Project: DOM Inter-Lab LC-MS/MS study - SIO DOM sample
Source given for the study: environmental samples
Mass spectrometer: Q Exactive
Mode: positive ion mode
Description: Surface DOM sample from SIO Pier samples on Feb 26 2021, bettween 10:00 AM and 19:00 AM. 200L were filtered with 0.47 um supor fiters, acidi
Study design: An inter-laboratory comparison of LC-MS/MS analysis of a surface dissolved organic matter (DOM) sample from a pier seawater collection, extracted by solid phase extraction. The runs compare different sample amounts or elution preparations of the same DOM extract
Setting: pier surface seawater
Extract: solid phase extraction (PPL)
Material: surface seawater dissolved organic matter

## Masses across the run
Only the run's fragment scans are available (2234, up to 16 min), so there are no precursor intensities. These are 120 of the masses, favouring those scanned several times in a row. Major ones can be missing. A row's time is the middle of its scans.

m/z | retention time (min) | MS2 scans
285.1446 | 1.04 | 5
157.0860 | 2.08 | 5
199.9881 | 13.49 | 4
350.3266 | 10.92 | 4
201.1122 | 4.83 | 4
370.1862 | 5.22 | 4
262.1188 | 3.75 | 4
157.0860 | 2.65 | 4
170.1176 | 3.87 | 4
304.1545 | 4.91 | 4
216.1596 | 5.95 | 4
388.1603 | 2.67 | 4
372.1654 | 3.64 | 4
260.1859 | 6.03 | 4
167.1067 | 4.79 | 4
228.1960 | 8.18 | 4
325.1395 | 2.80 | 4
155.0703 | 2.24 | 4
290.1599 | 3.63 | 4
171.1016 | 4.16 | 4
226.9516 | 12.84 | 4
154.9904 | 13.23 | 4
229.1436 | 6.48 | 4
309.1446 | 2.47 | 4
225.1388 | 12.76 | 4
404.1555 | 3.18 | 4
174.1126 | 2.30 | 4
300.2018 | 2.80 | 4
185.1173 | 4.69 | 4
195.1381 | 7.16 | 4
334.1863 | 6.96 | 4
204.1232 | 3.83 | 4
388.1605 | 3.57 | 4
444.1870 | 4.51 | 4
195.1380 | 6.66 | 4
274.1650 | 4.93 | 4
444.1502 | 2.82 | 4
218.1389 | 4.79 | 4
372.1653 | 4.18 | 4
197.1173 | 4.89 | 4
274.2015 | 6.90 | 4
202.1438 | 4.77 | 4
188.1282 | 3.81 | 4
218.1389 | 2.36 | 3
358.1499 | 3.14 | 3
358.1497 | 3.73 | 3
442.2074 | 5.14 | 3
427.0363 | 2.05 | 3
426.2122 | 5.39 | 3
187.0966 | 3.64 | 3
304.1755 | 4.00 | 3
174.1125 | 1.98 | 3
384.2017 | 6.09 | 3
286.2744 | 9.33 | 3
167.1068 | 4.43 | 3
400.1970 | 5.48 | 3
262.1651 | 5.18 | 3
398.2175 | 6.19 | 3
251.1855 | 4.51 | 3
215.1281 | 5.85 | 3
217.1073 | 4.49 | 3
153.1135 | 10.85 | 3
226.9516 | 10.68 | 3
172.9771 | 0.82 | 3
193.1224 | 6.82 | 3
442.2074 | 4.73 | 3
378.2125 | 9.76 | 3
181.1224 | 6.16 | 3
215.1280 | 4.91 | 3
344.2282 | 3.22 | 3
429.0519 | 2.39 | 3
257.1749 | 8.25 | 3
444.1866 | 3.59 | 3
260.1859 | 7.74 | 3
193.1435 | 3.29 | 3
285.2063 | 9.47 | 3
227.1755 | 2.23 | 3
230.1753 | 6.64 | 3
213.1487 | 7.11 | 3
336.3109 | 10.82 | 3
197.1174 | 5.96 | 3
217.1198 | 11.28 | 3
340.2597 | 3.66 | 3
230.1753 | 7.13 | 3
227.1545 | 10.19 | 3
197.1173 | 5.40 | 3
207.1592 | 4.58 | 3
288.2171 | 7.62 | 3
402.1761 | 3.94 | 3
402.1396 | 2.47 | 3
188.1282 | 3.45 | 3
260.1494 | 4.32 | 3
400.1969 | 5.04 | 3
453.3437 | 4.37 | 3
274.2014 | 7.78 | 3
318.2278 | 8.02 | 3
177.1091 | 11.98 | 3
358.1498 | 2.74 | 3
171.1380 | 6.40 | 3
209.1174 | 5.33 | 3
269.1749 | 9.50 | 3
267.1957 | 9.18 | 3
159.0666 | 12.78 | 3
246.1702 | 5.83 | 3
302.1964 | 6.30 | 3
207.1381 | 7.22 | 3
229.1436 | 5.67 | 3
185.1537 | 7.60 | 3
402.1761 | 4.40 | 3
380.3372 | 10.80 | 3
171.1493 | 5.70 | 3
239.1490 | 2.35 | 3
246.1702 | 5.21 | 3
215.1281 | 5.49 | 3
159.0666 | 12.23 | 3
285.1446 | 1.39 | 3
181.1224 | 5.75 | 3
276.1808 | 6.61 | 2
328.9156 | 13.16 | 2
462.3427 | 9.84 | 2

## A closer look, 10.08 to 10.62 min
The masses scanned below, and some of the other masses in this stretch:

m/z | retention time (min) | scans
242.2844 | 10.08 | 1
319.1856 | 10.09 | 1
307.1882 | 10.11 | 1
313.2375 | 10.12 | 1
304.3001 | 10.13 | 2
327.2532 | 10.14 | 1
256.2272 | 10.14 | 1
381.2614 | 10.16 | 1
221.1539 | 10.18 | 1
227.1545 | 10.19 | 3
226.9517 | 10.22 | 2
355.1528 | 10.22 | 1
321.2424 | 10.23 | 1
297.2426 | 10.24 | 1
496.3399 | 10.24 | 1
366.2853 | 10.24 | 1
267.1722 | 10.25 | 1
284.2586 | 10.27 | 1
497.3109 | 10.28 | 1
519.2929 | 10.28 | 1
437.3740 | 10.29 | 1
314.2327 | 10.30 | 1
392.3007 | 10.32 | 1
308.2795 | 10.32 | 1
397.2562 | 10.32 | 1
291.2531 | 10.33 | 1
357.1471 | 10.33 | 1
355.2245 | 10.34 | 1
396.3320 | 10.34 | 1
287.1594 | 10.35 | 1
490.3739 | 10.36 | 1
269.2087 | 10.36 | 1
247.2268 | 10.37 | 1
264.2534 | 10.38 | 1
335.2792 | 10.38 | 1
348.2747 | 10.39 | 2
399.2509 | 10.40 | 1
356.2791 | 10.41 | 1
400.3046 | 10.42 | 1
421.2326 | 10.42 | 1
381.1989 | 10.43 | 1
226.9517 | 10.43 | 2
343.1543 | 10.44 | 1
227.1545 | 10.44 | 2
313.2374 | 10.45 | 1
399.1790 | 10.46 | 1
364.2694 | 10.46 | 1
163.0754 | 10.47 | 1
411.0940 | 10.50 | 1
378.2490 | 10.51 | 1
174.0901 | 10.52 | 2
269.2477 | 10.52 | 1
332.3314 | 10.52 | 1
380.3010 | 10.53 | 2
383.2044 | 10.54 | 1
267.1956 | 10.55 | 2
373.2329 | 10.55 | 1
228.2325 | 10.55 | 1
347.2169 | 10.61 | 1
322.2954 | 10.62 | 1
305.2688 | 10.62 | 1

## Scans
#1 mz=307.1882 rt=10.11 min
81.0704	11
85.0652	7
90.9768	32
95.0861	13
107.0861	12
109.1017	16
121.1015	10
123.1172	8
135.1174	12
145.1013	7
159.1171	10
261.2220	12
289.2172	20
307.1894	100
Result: Likely formula C16H28O4 ([M+Na]+, ion C16H28NaO4+). This ion alone may not settle the call.
Fragment ions: 307.1894 = precursor; 159.1171 = C12H15+; 145.1013 = C11H13+; 135.1174 = C10H15+; 123.1172 = C9H15+; 121.1015 = C9H13+; 109.1017 = C8H13+; 107.0861 = C8H11+; 95.0861 = C7H11+; 85.0652 = C5H9O+; 81.0704 = C6H9+

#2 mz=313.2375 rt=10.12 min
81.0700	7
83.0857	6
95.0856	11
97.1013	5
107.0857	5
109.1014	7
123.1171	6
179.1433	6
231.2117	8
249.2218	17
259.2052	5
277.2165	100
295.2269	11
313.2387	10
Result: Likely formula C18H32O4 ([M+H]+, ion C18H33O4+).
Fragment ions: 313.2387 = precursor; 295.2269 = C18H31O3+ (loss of H2O); 277.2165 = C18H29O2+ (loss of 2 H2O); 259.2052 = C18H27O+ (loss of 3 H2O); 249.2218 = C17H29O+ (loss of CH2O2 + H2O); 231.2117 = C17H27+; 179.1433 = C12H19O+; 123.1171 = C9H15+; 109.1014 = C8H13+; 107.0857 = C8H11+; 97.1013 = C7H13+; 95.0856 = C7H11+; 83.0857 = C6H11+; 81.0700 = C6H9+

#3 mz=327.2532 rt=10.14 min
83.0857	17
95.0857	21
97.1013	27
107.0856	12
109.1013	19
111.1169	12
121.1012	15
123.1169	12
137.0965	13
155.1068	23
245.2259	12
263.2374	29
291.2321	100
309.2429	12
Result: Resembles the [M+H]+ spectrum of FA 18:2 (m/z 281.2475); the precursor differs by +CH2O2. Formula C19H34O4, [M+H]+. The scaffold is a hypothesis.
Fragment ions: 309.2429 = C19H33O3+ (loss of H2O); 291.2321 = C19H31O2+ (loss of 2 H2O); 263.2374 = C18H31O+ (loss of CH2O2 + H2O); 245.2259 = C18H29+; 155.1068 = C9H15O2+; 137.0965 = C9H13O+; 123.1169 = C9H15+; 121.1012 = C9H13+; 111.1169 = C8H15+; 109.1013 = C8H13+; 107.0856 = C8H11+; 97.1013 = C7H13+; 95.0857 = C7H11+; 83.0857 = C6H11+

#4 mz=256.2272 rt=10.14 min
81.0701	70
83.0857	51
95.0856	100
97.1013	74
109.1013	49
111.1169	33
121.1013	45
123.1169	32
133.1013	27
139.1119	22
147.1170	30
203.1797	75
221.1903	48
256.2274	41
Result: Composition C15H30NO2+; not identified further.
Fragment ions: 256.2274 = precursor; 221.1903 = C15H25O+ (loss of H2O + NH3); 203.1797 = C15H23+ (loss of 2 H2O + NH3); 139.1119 = C9H15O+; 133.1013 = C10H13+; 123.1169 = C9H15+; 121.1013 = C9H13+; 111.1169 = C8H15+; 109.1013 = C8H13+; 97.1013 = C7H13+; 95.0856 = C7H11+; 83.0857 = C6H11+; 81.0701 = C6H9+

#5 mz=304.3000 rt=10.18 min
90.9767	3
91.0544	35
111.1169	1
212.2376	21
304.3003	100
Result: [M]+ of C21H38N: Benzododecinium, CCCCCCCCCCCC[N+](C)(C)Cc1ccccc1, or an isomer much like it. Class: Benzene and substituted derivatives.
Fragment ions: 304.3003 = precursor; 212.2376 = C14H30N+ (loss of C7H8); 91.0544 = C7H7+

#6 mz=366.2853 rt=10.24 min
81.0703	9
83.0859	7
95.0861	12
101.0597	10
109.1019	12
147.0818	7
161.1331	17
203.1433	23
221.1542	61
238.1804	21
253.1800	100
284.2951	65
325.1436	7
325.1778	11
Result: Tentative composition C18H40NO6+. This ion alone may not settle the call.

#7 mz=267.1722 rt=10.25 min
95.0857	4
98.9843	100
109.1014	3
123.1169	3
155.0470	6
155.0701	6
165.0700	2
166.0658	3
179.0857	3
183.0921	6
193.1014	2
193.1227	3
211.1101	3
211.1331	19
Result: [M+H]+ of C12H27O4P, probably Tributyl phosphate, CCCCOP(=O)(OCCCC)OCCCC.
Structure candidates for C12H27O4P [M+H]+, most likely first: Tributyl phosphate, CCCCOP(=O)(OCCCC)OCCCC (88%); something else (12%)
Fragment ions: 155.0470 = C4H12O4P+; 98.9843 = H4O4P+

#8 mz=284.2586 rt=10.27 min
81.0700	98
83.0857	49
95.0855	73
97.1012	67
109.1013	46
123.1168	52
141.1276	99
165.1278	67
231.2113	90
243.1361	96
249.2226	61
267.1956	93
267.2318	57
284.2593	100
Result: Composition C17H34NO2+; not identified further.
Fragment ions: 284.2593 = precursor; 267.2318 = C17H31O2+ (loss of NH3); 249.2226 = C17H29O+ (loss of H2O + NH3); 231.2113 = C17H27+ (loss of 2 H2O + NH3); 141.1276 = C9H17O+; 123.1168 = C9H15+; 109.1013 = C8H13+; 97.1012 = C7H13+; 95.0855 = C7H11+; 83.0857 = C6H11+; 81.0700 = C6H9+

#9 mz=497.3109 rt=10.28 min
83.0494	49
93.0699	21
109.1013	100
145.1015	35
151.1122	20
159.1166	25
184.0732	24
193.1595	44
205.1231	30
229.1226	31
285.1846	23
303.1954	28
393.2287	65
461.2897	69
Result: Composition C27H45O8+; not identified further.
Fragment ions: 461.2897 = C27H41O6+ (loss of 2 H2O); 393.2287 = C22H33O6+; 303.1954 = C19H27O3+; 229.1226 = C15H17O2+; 205.1231 = C13H17O2+; 193.1595 = C13H21O+; 159.1166 = C12H15+; 151.1122 = C10H15O+; 145.1015 = C11H13+; 109.1013 = C8H13+; 93.0699 = C7H9+; 83.0494 = C5H7O+

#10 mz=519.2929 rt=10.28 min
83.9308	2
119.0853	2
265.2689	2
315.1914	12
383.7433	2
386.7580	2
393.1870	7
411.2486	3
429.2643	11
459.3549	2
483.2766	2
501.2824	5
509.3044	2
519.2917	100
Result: Composition C27H44NaO8+; not identified further. This ion alone may not settle the call.

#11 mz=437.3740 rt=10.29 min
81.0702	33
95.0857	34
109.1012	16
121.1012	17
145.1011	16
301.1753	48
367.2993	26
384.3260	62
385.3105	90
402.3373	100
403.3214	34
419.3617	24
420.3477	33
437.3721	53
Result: Level 4: C26H48N2O3 | [M+H]+.
Fragment ions: 437.3721 = precursor; 420.3477 = C26H46NO3+ (loss of NH3); 402.3373 = C26H44NO2+ (loss of H2O + NH3); 384.3260 = C26H42NO+ (loss of 2 H2O + NH3); 145.1011 = C11H13+; 121.1012 = C9H13+; 109.1012 = C8H13+; 95.0857 = C7H11+; 81.0702 = C6H9+

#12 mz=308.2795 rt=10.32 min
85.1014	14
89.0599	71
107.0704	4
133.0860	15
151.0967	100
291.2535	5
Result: [M+NH4]+ of C16H34O4; a weak lead is 2-[2-(2-decoxyethoxy)ethoxy]ethanol, CCCCCCCCCCOCCOCCOCCO or something close to it. Class: Organooxygen compounds.
Fragment ions: 291.2535 = C16H35O4+ (loss of NH3); 151.0967 = C6H15O4+; 107.0704 = C4H11O3+; 85.1014 = C6H13+

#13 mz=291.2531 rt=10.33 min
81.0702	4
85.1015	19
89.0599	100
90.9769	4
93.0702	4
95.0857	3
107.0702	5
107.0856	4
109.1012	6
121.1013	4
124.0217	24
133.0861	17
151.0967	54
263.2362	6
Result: Elutes with scan 12, and the two masses fit one molecule, C16H34O4, as [M+NH4]+ there and [M+H]+ here. The ion is then C16H35O4+.
Fragment ions: 151.0967 = C6H15O4+; 109.1012 = C8H13+; 107.0702 = C4H11O3+; 85.1015 = C6H13+; 81.0702 = C6H9+

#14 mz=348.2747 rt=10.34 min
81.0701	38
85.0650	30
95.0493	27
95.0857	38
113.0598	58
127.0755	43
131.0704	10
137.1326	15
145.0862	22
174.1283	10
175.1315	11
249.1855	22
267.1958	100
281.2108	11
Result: Likely formula C18H34O5 ([M+NH4]+, ion C18H38NO5+).
Fragment ions: 281.2108 = C17H29O3+; 267.1958 = C16H27O3+; 249.1855 = C16H25O2+; 174.1283 = C12H16N+; 145.0862 = C7H13O3+; 137.1326 = C10H17+; 131.0704 = C6H11O3+; 127.0755 = C7H11O2+; 113.0598 = C6H9O2+; 95.0857 = C7H11+; 95.0493 = C6H7O+; 85.0650 = C5H9O+; 81.0701 = C6H9+

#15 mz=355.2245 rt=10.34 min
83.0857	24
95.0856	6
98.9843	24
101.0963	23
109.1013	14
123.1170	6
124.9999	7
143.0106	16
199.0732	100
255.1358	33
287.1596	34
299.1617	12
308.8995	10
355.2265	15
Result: Likely formula C16H35O6P ([M+H]+, ion C16H36O6P+). Class: Organic phosphoric acids and derivatives.
Structure candidates for C16H35O6P [M+H]+, most likely first: CCCCOCCOP(=O)(OCCCC)OCCOCCCC (in silico) (22%); something else (78%)
Fragment ions: 355.2265 = precursor; 299.1617 = C12H28O6P+ (loss of C4H8); 255.1358 = C10H24O5P+; 199.0732 = C6H16O5P+; 143.0106 = C2H8O5P+; 124.9999 = C2H6O4P+; 123.1170 = C9H15+; 109.1013 = C8H13+; 101.0963 = C6H13O+; 98.9843 = H4O4P+; 95.0856 = C7H11+; 83.0857 = C6H11+

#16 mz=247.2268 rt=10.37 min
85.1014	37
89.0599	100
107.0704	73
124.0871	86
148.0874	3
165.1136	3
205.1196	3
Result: [M+H]+ of C14H30O3; a weak lead is 2-(2-decoxyethoxy)ethanol, CCCCCCCCCCOCCOCCO or something close to it. Class: Organooxygen compounds.
Fragment ions: 107.0704 = C4H11O3+; 85.1014 = C6H13+

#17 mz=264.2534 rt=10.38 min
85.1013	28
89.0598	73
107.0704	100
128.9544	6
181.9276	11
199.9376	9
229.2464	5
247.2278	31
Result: Appears at about the same time as scan 16, and together they fit one molecule, C14H30O3, as [M+H]+ there and [M+NH4]+ here. That would make the ion C14H34NO3+.
Structure candidates for C14H30O3 [M+NH4]+, most likely first: 2-(2-decoxyethoxy)ethanol, CCCCCCCCCCOCCOCCO (30%); 2-[2-(8-methylnonoxy)ethoxy]ethanol, CC(C)CCCCCCCOCCOCCO (7%); something else (63%)
Fragment ions: 247.2278 = C14H31O3+ (loss of NH3); 107.0704 = C4H11O3+; 85.1013 = C6H13+

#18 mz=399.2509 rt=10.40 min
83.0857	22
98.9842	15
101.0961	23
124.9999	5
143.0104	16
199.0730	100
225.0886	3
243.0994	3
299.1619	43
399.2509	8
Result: Neutral formula C18H39O7P ([M+H]+); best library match Tri(butoxyethyl)phosphate, SMILES CCCCOCCOP(=O)(OCCOCCCC)OCCOCCCC.
Fragment ions: 399.2509 = precursor; 299.1619 = C12H28O6P+ from *OP(=O)(OCCOCCCC)OCCOCCCC; 243.0994 = C8H20O6P+; 225.0886 = C8H18O5P+; 199.0730 = C6H16O5P+; 143.0104 = C2H8O5P+; 124.9999 = C2H6O4P+; 101.0961 = C6H13O+ from *CCOCCCC; 98.9842 = H4O4P+; 83.0857 = C6H11+

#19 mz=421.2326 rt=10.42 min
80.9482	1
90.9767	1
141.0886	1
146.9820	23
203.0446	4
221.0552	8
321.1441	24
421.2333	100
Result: Appears at about the same time as scan 18, and the two masses fit one molecule, C18H39O7P, as [M+H]+ there and [M+Na]+ here. So this ion is probably C18H39NaO7P+.
Structure candidates for C18H39O7P [M+Na]+, most likely first: Tri(butoxyethyl)phosphate, CCCCOCCOP(=O)(OCCOCCCC)OCCOCCCC (17%); something else (83%)
Fragment ions: 421.2333 = precursor; 321.1441 = C12H27NaO6P+; 221.0552 = C6H15NaO5P+; 203.0446 = C6H13NaO4P+; 146.9820 = C2H5NaO4P+; 141.0886 = C6H14NaO2+

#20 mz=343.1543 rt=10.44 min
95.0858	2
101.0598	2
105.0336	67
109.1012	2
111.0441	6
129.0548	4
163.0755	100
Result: Composition C20H23O5+; not identified further. Class: Benzene and substituted derivatives.
Fragment ions: 163.0755 = C10H11O2+; 129.0548 = C6H9O3+; 111.0441 = C6H7O2+; 105.0336 = C7H5O+

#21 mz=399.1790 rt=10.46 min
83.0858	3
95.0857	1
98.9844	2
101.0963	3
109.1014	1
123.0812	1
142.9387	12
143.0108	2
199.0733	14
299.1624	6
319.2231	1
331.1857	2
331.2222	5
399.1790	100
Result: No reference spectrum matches. Formula: undetermined. By mass alone: 109.1014 C8H13+, 101.0963 C6H13O+, 95.0857 C7H11+, 83.0858 C6H11+.

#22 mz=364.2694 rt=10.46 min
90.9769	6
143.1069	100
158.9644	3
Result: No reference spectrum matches. Ranked ion formulas (unconfirmed): C18H38NO6+ 0.34. By mass alone: 143.1069 C8H15O2+.

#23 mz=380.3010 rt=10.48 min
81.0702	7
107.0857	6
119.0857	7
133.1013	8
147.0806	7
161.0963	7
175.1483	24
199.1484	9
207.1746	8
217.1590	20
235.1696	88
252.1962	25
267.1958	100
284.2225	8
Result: Tentative composition C19H42NO6+. This scan alone may not settle the call. Much of the strong signal is not assigned to this ion.

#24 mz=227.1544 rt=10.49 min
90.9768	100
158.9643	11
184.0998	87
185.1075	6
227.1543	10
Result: [M+H]+ of C15H18N2, probably N-Isopropyl-N-phenyl-p-phenylenediamine, CC(C)Nc1ccc(Nc2ccccc2)cc1. Much of the strong signal is not assigned to this ion.

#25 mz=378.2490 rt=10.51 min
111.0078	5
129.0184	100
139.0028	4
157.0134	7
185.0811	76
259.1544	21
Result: Neutral formula C18H32O7 ([M+NH4]+); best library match Tributyl citrate, SMILES CCCCOC(=O)CC(O)(CC(=O)OCCCC)C(=O)OCCCC. A positional isomer or stereoisomer could give the same spectrum. Compound class: Organic acids and derivatives > Carboxylic acids and derivatives.
Fragment ions: 259.1544 = C13H23O5+; 185.0811 = C9H13O4+; 157.0134 = C6H5O5+; 129.0184 = C5H5O4+; 111.0078 = C5H3O3+

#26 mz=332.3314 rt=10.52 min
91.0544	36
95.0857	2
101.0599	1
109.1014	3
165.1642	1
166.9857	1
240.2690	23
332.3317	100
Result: Composition C23H42N+; not identified further. Class: Benzene and substituted derivatives.
Fragment ions: 332.3317 = precursor; 240.2690 = C16H34N+ (loss of C7H8); 109.1014 = C8H13+; 95.0857 = C7H11+; 91.0544 = C7H7+

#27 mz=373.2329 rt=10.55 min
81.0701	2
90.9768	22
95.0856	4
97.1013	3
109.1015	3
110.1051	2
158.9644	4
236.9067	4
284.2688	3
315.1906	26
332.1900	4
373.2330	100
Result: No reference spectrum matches. Formula: undetermined. By mass alone: 109.1015 C8H13+, 97.1013 C7H13+, 95.0856 C7H11+, 81.0701 C6H9+.

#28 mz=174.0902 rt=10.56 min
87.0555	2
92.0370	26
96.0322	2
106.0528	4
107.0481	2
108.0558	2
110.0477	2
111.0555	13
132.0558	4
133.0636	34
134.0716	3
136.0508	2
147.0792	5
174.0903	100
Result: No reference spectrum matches. Formula: undetermined. Mass differences fit HCN to 147.0792. By mass alone: 134.0716 C7H8N3+, 132.0558 C7H6N3+.

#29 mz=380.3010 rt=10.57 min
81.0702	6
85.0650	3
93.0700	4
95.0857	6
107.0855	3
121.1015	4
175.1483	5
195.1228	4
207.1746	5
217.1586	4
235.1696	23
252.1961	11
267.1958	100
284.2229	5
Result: Likely formula C19H38O6 ([M+NH4]+, ion C19H42NO6+).
Fragment ions: 284.2229 = C16H30NO3+; 267.1958 = C16H27O3+; 207.1746 = C14H23O+; 175.1483 = C13H19+; 95.0857 = C7H11+; 93.0700 = C7H9+; 81.0702 = C6H9+

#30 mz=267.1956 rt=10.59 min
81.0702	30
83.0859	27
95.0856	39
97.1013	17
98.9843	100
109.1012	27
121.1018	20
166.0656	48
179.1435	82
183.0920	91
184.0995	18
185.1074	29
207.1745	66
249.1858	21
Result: Composition C16H27O3+; not identified further.
Structure candidates for C16H26O3 [M+H]+, most likely first: COC(=O)C=C(C)CCC=C(C)CCC1OC1(C)C (32%); [(5Z)-10-methyl-6-(2-oxoethyl)undeca-5,9-dien-2-yl] acetate, CC(=O)OC(C)CCC=C(CC=O)CCC=C(C)C (4%); CCC(C)C1CC=C(CCC2CCCC(=O)O2)OC1 (3%); something else (61%)
Fragment ions: 249.1858 = C16H25O2+ (loss of H2O); 207.1745 = C14H23O+ (loss of C2H4O2); 179.1435 = C12H19O+ (loss of C4H8O2); 121.1018 = C9H13+; 109.1012 = C8H13+; 97.1013 = C7H13+; 95.0856 = C7H11+; 83.0859 = C6H11+; 81.0702 = C6H9+

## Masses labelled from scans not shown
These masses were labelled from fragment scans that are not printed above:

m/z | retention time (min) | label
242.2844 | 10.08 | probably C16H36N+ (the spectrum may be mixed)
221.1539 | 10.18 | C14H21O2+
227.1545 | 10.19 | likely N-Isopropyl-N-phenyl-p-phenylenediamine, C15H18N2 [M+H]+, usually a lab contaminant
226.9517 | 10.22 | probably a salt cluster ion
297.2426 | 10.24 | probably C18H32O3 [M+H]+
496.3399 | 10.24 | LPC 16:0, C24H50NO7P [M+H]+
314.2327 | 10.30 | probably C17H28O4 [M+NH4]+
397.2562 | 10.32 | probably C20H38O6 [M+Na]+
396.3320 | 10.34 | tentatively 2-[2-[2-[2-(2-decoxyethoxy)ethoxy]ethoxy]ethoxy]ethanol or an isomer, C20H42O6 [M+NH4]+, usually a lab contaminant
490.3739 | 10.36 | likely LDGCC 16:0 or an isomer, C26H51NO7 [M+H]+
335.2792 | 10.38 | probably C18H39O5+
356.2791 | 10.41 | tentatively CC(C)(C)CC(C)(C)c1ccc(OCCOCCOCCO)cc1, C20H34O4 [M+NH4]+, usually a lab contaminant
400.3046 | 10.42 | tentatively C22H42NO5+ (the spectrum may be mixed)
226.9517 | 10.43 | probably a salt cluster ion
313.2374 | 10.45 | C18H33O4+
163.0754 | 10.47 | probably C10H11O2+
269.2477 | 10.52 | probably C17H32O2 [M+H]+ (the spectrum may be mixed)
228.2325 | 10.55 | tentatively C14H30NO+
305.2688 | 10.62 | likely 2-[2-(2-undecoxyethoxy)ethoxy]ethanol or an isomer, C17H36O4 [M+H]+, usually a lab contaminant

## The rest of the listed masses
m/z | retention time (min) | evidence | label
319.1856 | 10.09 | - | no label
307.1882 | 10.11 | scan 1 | probably C16H28O4 [M+Na]+
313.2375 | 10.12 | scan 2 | probably C18H32O4 [M+H]+
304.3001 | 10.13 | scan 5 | Benzododecinium or an isomer, C21H38N [M]+, usually a lab contaminant
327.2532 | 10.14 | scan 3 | probably C19H34O4 [M+H]+
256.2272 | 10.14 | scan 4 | C15H30NO2+
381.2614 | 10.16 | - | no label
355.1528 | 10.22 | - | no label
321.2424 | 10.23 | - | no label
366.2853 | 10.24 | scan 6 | tentatively C18H40NO6+
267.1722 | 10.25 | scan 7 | likely Tributyl phosphate, C12H27O4P [M+H]+, usually a lab contaminant
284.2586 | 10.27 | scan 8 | C17H34NO2+
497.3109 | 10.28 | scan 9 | C27H45O8+
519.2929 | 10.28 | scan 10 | probably C27H44NaO8+
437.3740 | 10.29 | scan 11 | probably C26H48N2O3 [M+H]+
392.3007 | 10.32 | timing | probably [M+NH4]+ of the molecule that gives 397.2562 (C20H38O6)
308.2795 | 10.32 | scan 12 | tentatively 2-[2-(2-decoxyethoxy)ethoxy]ethanol or an isomer, C16H34O4 [M+NH4]+, usually a lab contaminant
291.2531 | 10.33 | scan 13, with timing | probably [M+H]+ of the molecule that gives 308.2795 (tentatively 2-[2-(2-decoxyethoxy)ethoxy]ethanol or an isomer), usually a lab contaminant
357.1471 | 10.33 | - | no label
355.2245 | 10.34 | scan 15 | probably C16H35O6P [M+H]+
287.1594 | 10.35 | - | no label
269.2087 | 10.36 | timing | probably [M+Na]+ of the molecule that gives 247.2268 (tentatively 2-(2-decoxyethoxy)ethanol or an isomer), usually a lab contaminant
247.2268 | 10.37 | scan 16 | tentatively 2-(2-decoxyethoxy)ethanol or an isomer, C14H30O3 [M+H]+, usually a lab contaminant
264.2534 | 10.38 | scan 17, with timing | probably [M+NH4]+ of the molecule that gives 247.2268 (tentatively 2-(2-decoxyethoxy)ethanol or an isomer), usually a lab contaminant
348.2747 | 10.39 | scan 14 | probably C18H34O5 [M+NH4]+
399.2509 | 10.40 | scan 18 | putatively Tri(butoxyethyl)phosphate, C18H39O7P [M+H]+, usually a lab contaminant
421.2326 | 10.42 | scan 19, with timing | probably [M+Na]+ of the molecule that gives 399.2509 (putatively Tri(butoxyethyl)phosphate), usually a lab contaminant
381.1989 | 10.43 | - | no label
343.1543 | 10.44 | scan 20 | C20H23O5+
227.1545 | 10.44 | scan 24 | likely N-Isopropyl-N-phenyl-p-phenylenediamine, C15H18N2 [M+H]+ (the spectrum may be mixed), usually a lab contaminant
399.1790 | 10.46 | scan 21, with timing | probably [M+K]+ of the molecule that gives 378.2490 (putatively Tributyl citrate), usually a lab contaminant
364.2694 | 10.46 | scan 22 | no label
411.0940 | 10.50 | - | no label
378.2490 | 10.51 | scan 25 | putatively Tributyl citrate, C18H32O7 [M+NH4]+, usually a lab contaminant
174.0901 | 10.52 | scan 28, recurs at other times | no label (perhaps background, or a peak's tail)
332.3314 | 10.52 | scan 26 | C23H42N+
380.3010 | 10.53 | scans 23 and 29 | probably C19H38O6 [M+NH4]+
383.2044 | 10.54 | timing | probably [M+Na]+ of the molecule that gives 378.2490 (putatively Tributyl citrate), usually a lab contaminant
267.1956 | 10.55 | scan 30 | C16H27O3+
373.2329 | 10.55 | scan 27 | no label
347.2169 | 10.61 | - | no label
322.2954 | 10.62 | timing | probably [M+NH4]+ of the molecule that gives 305.2688 (likely 2-[2-(2-undecoxyethoxy)ethoxy]ethanol or an isomer), usually a lab contaminant

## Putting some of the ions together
- At 10.32 min, 2 masses probably come from one molecule, tentatively 2-[2-(2-decoxyethoxy)ethoxy]ethanol or an isomer (C16H34O4), usually a lab contaminant: 308.2795 [M+NH4]+ and 291.2531 [M+H]+.
- At 10.32 min, 2 masses probably come from one molecule, C20H38O6: 397.2562 [M+Na]+ and 392.3007 [M+NH4]+.
- At 10.37 min, 3 masses probably come from one molecule, tentatively 2-(2-decoxyethoxy)ethanol or an isomer (C14H30O3), usually a lab contaminant: 247.2268 [M+H]+, 269.2087 [M+Na]+ and 264.2534 [M+NH4]+.
- At 10.40 min, 2 masses probably come from one molecule, putatively Tri(butoxyethyl)phosphate (C18H39O7P), usually a lab contaminant: 399.2509 [M+H]+ and 421.2326 [M+Na]+.
- At 10.51 min, 3 masses probably come from one molecule, putatively Tributyl citrate (C18H32O7), usually a lab contaminant: 378.2490 [M+NH4]+, 383.2044 [M+Na]+ and 399.1790 [M+K]+.
- At 10.62 min, 2 masses probably come from one molecule, likely 2-[2-(2-undecoxyethoxy)ethoxy]ethanol or an isomer (C17H36O4), usually a lab contaminant: 305.2688 [M+H]+ and 322.2954 [M+NH4]+.